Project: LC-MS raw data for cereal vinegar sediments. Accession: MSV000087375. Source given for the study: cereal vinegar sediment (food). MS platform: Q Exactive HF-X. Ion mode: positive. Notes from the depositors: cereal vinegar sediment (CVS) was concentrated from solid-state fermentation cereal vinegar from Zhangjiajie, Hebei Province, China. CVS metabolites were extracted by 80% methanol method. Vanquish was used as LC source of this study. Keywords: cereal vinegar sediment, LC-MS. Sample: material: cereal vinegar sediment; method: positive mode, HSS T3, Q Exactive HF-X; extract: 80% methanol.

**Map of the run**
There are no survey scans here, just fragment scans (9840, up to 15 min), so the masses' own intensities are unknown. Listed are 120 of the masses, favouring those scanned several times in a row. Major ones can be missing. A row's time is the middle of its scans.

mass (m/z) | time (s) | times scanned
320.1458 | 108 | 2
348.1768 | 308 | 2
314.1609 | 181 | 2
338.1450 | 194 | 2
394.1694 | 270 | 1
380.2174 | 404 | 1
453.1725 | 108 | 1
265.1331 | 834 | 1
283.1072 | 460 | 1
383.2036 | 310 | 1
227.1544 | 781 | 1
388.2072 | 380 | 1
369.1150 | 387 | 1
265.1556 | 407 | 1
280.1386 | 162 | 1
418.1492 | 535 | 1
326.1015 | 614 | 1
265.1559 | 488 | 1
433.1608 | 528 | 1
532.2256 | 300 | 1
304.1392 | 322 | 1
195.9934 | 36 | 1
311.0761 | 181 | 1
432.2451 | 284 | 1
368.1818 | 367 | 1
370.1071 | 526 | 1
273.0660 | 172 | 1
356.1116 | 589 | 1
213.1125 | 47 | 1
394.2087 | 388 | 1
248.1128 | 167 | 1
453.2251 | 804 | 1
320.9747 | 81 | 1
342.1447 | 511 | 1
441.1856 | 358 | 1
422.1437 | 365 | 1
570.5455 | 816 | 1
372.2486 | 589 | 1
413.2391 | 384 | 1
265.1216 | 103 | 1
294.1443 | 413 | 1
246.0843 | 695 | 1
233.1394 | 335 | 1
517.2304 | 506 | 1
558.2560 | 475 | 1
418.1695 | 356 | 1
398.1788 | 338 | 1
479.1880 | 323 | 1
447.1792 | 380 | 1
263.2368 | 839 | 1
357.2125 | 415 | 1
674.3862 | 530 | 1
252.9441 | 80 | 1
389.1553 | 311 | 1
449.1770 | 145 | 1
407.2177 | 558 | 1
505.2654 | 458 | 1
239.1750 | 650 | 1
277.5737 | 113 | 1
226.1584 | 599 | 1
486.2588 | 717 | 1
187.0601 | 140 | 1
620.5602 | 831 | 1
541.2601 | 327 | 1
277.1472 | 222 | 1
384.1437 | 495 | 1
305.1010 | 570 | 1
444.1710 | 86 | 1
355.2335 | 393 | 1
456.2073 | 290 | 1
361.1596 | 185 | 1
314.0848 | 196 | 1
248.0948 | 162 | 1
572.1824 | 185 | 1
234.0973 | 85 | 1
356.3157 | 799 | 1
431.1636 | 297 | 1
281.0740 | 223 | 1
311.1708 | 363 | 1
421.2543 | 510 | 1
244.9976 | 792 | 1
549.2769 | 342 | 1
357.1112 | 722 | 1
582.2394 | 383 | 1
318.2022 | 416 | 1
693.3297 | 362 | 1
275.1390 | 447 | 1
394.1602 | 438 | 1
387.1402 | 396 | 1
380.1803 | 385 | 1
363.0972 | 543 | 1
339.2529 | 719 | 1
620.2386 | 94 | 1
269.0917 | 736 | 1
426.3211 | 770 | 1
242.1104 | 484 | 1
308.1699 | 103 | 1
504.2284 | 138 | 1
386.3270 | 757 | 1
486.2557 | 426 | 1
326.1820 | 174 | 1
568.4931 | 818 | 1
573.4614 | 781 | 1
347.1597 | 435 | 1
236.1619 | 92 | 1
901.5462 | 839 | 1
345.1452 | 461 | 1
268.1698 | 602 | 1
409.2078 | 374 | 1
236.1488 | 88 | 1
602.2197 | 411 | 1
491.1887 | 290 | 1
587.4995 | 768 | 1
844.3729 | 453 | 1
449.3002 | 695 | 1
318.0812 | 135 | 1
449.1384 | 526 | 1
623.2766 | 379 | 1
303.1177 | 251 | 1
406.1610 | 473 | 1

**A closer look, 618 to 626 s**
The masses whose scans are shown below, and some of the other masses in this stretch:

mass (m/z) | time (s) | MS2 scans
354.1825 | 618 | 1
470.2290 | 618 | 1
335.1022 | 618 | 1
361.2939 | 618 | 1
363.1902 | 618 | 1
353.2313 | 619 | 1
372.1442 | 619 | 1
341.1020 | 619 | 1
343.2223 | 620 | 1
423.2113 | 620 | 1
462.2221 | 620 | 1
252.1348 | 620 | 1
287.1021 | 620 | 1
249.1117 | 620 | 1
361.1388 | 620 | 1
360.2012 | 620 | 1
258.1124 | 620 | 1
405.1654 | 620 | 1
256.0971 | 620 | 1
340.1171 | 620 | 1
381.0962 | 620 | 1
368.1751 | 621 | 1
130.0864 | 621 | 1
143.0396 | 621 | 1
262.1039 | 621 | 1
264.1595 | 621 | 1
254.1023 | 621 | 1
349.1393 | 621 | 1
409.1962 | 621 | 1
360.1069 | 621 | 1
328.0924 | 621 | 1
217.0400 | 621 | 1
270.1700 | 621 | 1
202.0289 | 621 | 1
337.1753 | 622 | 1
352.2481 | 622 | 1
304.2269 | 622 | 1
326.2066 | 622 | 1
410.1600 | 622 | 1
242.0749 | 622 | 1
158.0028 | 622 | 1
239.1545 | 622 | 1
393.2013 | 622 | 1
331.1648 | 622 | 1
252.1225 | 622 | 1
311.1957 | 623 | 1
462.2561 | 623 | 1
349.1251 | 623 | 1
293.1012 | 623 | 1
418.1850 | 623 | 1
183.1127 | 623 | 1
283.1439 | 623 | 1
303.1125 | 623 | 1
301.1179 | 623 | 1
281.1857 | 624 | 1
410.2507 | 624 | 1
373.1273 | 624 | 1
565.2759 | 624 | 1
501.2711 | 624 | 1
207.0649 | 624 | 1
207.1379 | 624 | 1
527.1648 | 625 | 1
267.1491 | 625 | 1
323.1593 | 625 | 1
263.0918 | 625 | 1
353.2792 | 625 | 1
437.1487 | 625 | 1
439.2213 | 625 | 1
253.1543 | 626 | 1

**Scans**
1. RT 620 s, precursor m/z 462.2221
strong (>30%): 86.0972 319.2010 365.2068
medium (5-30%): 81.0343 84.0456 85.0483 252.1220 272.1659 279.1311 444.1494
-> Low-mass fragments fit 86.0972 C5H12N+, 81.0343 C5H5O+. No formula scored well. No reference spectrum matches.

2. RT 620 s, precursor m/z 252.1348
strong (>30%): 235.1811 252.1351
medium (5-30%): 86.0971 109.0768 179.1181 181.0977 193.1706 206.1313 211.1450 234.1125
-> Mass differences fit CH2O2 to 206.1313. Tentative composition C12H18N3O3+. This scan alone may not settle the call.

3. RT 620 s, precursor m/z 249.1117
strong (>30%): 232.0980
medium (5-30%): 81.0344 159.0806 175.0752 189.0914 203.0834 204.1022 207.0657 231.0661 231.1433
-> Mass differences fit C3H6 to 207.0657, C2H4O2 to 189.0914. Low-mass fragments fit 81.0344 C5H5O+. No formula scored well. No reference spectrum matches.

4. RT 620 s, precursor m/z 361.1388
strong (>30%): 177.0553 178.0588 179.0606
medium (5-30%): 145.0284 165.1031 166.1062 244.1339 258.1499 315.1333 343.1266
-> Low-mass fragments fit 165.1031 C9H13N2O+. No formula scored well. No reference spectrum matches.

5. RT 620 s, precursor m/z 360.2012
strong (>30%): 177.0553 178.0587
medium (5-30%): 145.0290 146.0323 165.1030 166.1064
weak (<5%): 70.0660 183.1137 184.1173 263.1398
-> Tentative composition C17H30NO7+. This ion alone may not settle the call.

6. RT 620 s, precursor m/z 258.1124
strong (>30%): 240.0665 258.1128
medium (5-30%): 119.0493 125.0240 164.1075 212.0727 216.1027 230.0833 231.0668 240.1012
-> The ion is C15H16NO3+. This scan alone may not settle the call.

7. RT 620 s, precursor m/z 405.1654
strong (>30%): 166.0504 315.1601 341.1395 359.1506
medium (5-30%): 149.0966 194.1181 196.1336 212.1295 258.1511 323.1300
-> Tentative composition C20H25N2O7+. This ion alone may not settle the call.

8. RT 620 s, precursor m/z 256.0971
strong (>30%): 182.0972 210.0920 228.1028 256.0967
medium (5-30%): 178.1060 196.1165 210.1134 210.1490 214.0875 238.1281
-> Mass differences fit CO to 228.1028, C2H2O to 214.0875, CH2O2 to 210.0920, C2H2O3 to 182.0972. Assigned ions: 228.1028 C14H14NO2+, 210.0920 C14H12NO+, 182.0972 C13H12N+. Tentative composition C15H14NO3+.

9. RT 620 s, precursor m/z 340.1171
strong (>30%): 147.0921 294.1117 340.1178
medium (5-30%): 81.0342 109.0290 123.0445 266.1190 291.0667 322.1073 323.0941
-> Mass differences fit H2O to 322.1073, C2H2O3 to 266.1190. Low-mass fragments fit 147.0921 C9H11N2+, 123.0445 C7H7O2+, 109.0290 C6H5O2+, 81.0342 C5H5O+. No formula scored well. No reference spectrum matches.

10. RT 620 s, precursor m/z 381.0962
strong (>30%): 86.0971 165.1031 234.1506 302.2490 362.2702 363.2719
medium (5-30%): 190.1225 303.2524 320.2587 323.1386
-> Low-mass fragments fit 165.1031 C9H13N2O+, 86.0971 C5H12N+. No formula scored well. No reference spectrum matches.

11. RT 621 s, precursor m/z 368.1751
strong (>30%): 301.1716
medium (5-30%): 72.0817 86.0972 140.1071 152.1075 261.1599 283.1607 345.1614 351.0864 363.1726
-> Low-mass fragments fit 152.1075 C9H14NO+, 140.1071 C8H14NO+, 86.0972 C5H12N+. No formula scored well. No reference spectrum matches.

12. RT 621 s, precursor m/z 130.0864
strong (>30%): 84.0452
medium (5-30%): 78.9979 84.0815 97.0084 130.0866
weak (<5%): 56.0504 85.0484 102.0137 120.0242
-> Fragments: 84.0815 C5H10N+, 84.0452 C4H6NO+. The ion is C6H12NO2+.

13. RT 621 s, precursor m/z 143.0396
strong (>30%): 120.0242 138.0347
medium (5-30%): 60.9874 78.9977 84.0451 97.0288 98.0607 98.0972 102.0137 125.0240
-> Low-mass fragments fit 98.0607 C5H8NO+, 84.0451 C4H6NO+. No formula scored well. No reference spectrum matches.

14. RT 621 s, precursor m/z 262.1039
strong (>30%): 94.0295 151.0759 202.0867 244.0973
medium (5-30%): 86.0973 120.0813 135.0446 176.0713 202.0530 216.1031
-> Tentative composition C12H17NNaO4+. This ion alone may not settle the call.

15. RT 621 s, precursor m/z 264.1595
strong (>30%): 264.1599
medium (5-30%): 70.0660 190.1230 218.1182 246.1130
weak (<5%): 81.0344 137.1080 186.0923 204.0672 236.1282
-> Mass differences fit C2H4 to 236.1282, C2H6O to 218.1182. Fragments: 218.1182 C13H16NO2+, 190.1230 C12H16NO+, 70.0660 C4H8N+. C15H22NO3+; most likely C15H21NO3 as [M+H]+. No structure assigned.

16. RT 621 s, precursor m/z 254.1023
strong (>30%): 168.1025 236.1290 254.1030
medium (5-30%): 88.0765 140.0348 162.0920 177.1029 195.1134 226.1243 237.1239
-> Mass differences fit C3H2O3 to 168.1025. The ion is C12H16NO5+. This ion alone may not settle the call.

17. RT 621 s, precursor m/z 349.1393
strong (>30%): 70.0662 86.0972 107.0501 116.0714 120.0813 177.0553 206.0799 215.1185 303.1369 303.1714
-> Assigned product ions: 215.1185 C13H15N2O+, 116.0714 C5H10NO2+. Tentative composition C17H21N2O6+.
Structure candidates for C17H20N2O6 [M+H]+, most likely first: O=C(CO)C(=O)NC(Cc1ccccc1)C(=O)N1CCCC1C(=O)O (in silico) (0.10); something else (0.90)

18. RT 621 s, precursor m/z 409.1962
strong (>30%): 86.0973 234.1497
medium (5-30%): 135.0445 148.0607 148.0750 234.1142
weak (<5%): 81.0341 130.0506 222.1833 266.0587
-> Low-mass fragments fit 86.0973 C5H12N+. Candidate ion formulas, none certain: C20H29N2O7+ 0.23. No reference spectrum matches.

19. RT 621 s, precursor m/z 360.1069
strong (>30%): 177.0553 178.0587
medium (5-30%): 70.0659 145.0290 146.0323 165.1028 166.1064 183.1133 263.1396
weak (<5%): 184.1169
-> Low-mass fragments fit 165.1028 C9H13N2O+, 70.0659 C4H8N+. No formula scored well. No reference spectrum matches.

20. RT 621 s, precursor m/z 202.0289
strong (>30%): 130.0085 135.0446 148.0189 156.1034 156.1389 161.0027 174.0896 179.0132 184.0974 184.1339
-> No formula scored well. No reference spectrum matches.

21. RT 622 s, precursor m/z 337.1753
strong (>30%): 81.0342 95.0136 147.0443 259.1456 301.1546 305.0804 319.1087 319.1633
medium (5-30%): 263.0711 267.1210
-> Mass differences fit 2 H2O to 301.1546. Fragment formulas: 259.1456 C15H19N2O2+, 147.0443 C9H7O2+, 95.0136 C5H3O2+. Tentative composition C17H25N2O5+.

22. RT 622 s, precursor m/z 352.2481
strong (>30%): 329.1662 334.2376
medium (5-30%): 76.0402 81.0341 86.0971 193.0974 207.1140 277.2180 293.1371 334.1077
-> Mass differences fit C2H5NO2 to 277.2180. Peaks explained: 277.2180 C18H29O2+, 76.0402 C2H6NO2+. Tentative composition C20H34NO4+.

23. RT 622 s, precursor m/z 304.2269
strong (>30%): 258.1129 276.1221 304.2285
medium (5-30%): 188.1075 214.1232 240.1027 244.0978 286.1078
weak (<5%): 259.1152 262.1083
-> Probably not a sample metabolite as such: calcium adduct ion, CaC13H34N3O2+.

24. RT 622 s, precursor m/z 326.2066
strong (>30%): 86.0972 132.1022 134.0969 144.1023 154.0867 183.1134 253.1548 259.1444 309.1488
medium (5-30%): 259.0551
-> Low-mass fragments fit 154.0867 C8H12NO2+, 144.1023 C7H14NO2+, 134.0969 C9H12N+, 132.1022 C6H14NO2+, 86.0972 C5H12N+. Candidate ion formulas, none certain: C16H28N3O4+ 0.10. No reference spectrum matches.

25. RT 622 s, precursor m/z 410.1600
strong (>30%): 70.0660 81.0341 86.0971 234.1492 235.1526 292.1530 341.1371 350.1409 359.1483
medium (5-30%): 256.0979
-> Mass differences fit C2H4O2 to 350.1409. Low-mass fragments fit 86.0971 C5H12N+, 81.0341 C5H5O+, 70.0660 C4H8N+. No formula scored well. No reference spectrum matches.

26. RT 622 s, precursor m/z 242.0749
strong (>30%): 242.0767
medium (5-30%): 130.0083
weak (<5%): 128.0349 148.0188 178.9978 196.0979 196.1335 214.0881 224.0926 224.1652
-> Low-mass fragments fit 128.0349 C5H6NO3+. No formula scored well. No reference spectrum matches.

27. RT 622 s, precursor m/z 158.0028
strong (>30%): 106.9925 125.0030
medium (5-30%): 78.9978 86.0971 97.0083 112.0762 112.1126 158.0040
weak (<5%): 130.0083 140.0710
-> No formula scored well. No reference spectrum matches.

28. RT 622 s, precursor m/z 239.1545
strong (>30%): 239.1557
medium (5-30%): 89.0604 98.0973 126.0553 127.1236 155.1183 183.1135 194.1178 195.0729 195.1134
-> Low-mass fragments fit 98.0973 C6H12N+, 89.0604 C4H9O2+. No formula scored well. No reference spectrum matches.

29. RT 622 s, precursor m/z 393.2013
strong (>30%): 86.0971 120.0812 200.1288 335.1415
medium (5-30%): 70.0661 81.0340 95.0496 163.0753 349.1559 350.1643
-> Low-mass fragments fit 120.0812 C8H10N+, 95.0496 C6H7O+, 86.0971 C5H12N+, 81.0340 C5H5O+. No formula scored well. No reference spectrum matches.

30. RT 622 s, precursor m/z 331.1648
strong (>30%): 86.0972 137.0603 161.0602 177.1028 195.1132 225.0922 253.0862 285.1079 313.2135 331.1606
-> Reads as metal adduct ion.

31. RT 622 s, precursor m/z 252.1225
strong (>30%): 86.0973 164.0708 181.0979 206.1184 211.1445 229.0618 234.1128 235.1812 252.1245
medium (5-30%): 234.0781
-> Mass differences fit H2O to 234.1128, CH2O2 to 206.1184. Tentative composition C13H18NO4+. This scan alone may not settle the call.

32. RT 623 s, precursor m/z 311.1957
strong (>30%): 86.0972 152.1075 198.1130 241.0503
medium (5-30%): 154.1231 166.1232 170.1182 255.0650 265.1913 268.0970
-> Mass differences fit CH2O2 to 265.1913. Assigned product ions: 198.1130 C10H16NO3+, 152.1075 C9H14NO+, 86.0972 C5H12N+. Tentative composition C16H27N2O4+.

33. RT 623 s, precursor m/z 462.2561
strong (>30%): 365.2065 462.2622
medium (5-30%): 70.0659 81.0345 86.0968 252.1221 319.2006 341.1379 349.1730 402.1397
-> Low-mass fragments fit 86.0968 C5H12N+, 70.0659 C4H8N+. No formula scored well. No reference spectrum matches.

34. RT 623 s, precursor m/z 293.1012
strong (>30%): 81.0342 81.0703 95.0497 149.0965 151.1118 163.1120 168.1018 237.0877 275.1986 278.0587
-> Low-mass fragments fit 163.1120 C11H15O+, 149.0965 C10H13O+, 95.0497 C6H7O+, 81.0703 C6H9+, 81.0342 C5H5O+. No formula scored well. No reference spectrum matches.

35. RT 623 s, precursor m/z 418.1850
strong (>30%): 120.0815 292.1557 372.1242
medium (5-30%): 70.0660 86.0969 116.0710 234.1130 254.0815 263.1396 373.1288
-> Low-mass fragments fit 120.0815 C8H10N+, 116.0710 C5H10NO2+, 86.0969 C5H12N+, 70.0660 C4H8N+. No formula scored well. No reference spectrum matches.

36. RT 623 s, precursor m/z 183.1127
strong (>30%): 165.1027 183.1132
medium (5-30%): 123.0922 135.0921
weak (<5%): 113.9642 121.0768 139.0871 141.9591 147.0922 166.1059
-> Assigned product ions: 165.1027 C9H13N2O+, 139.0871 C7H11N2O+, 135.0921 C8H11N2+, 123.0922 C7H11N2+. The ion is C9H15N2O2+.

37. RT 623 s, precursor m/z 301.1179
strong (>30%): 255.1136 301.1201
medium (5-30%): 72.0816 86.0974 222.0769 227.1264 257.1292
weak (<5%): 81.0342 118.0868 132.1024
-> Assigned product ions: 257.1292 C15H17N2O2+, 255.1136 C15H15N2O2+, 222.0769 C11H12NO4+, 81.0342 C5H5O+, 72.0816 C4H10N+. The ion is C16H17N2O4+.

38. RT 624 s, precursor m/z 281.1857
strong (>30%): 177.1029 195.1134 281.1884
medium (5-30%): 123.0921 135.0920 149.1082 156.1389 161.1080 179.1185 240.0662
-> Peaks explained: 195.1134 C10H15N2O2+, 177.1029 C10H13N2O+, 156.1389 C9H18NO+. The ion is C15H25N2O3+.

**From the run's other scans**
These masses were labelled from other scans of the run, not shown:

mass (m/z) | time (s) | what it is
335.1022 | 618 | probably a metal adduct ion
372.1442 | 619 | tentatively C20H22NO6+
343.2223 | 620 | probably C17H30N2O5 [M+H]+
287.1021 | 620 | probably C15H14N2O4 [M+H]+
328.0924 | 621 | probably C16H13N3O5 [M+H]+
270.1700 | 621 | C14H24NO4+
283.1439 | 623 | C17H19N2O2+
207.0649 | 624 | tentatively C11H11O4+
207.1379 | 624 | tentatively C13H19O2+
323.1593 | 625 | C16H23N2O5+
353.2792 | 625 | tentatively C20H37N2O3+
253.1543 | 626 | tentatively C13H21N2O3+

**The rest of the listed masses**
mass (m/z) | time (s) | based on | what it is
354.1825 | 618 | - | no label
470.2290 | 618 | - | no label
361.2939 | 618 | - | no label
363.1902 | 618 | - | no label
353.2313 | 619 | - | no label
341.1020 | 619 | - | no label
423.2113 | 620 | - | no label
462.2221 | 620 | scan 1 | no label
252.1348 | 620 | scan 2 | tentatively C12H18N3O3+
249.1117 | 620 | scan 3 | no label
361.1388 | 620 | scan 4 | no label
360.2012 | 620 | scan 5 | tentatively C17H30NO7+
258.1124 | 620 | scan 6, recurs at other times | probably C15H16NO3+ (perhaps background, or a peak's tail)
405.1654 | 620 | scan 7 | tentatively C20H25N2O7+
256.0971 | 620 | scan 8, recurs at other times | tentatively C15H14NO3+ (perhaps background, or a peak's tail)
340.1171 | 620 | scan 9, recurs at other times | no label (perhaps background, or a peak's tail)
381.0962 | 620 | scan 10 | no label
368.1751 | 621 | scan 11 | no label
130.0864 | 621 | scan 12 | C6H12NO2+
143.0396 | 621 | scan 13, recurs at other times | no label (perhaps background, or a peak's tail)
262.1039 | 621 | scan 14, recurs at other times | tentatively C12H17NNaO4+ (perhaps background, or a peak's tail)
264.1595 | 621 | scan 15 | probably C15H21NO3 [M+H]+
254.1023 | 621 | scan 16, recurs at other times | probably C12H16NO5+ (perhaps background, or a peak's tail)
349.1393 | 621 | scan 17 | tentatively C17H21N2O6+
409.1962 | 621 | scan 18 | no label
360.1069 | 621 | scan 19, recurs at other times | no label (perhaps background, or a peak's tail)
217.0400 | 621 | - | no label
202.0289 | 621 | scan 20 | no label
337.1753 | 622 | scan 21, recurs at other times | tentatively C17H25N2O5+ (perhaps background, or a peak's tail)
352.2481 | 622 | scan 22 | tentatively C20H34NO4+
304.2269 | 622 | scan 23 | probably a calcium adduct ion
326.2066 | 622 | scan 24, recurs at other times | no label (perhaps background, or a peak's tail)
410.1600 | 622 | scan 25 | no label
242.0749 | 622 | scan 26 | no label
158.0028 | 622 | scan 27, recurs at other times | no label (perhaps background, or a peak's tail)
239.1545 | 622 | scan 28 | no label
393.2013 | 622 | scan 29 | no label
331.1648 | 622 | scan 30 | probably a metal adduct ion
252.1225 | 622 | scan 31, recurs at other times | tentatively C13H18NO4+ (perhaps background, or a peak's tail)
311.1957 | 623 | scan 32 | tentatively C16H27N2O4+
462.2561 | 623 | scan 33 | no label
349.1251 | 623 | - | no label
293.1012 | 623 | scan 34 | no label
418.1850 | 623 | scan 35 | no label
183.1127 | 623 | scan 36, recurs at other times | C9H15N2O2+ (perhaps background, or a peak's tail)
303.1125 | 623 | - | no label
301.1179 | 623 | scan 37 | C16H17N2O4+
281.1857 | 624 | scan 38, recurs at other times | C15H25N2O3+ (perhaps background, or a peak's tail)
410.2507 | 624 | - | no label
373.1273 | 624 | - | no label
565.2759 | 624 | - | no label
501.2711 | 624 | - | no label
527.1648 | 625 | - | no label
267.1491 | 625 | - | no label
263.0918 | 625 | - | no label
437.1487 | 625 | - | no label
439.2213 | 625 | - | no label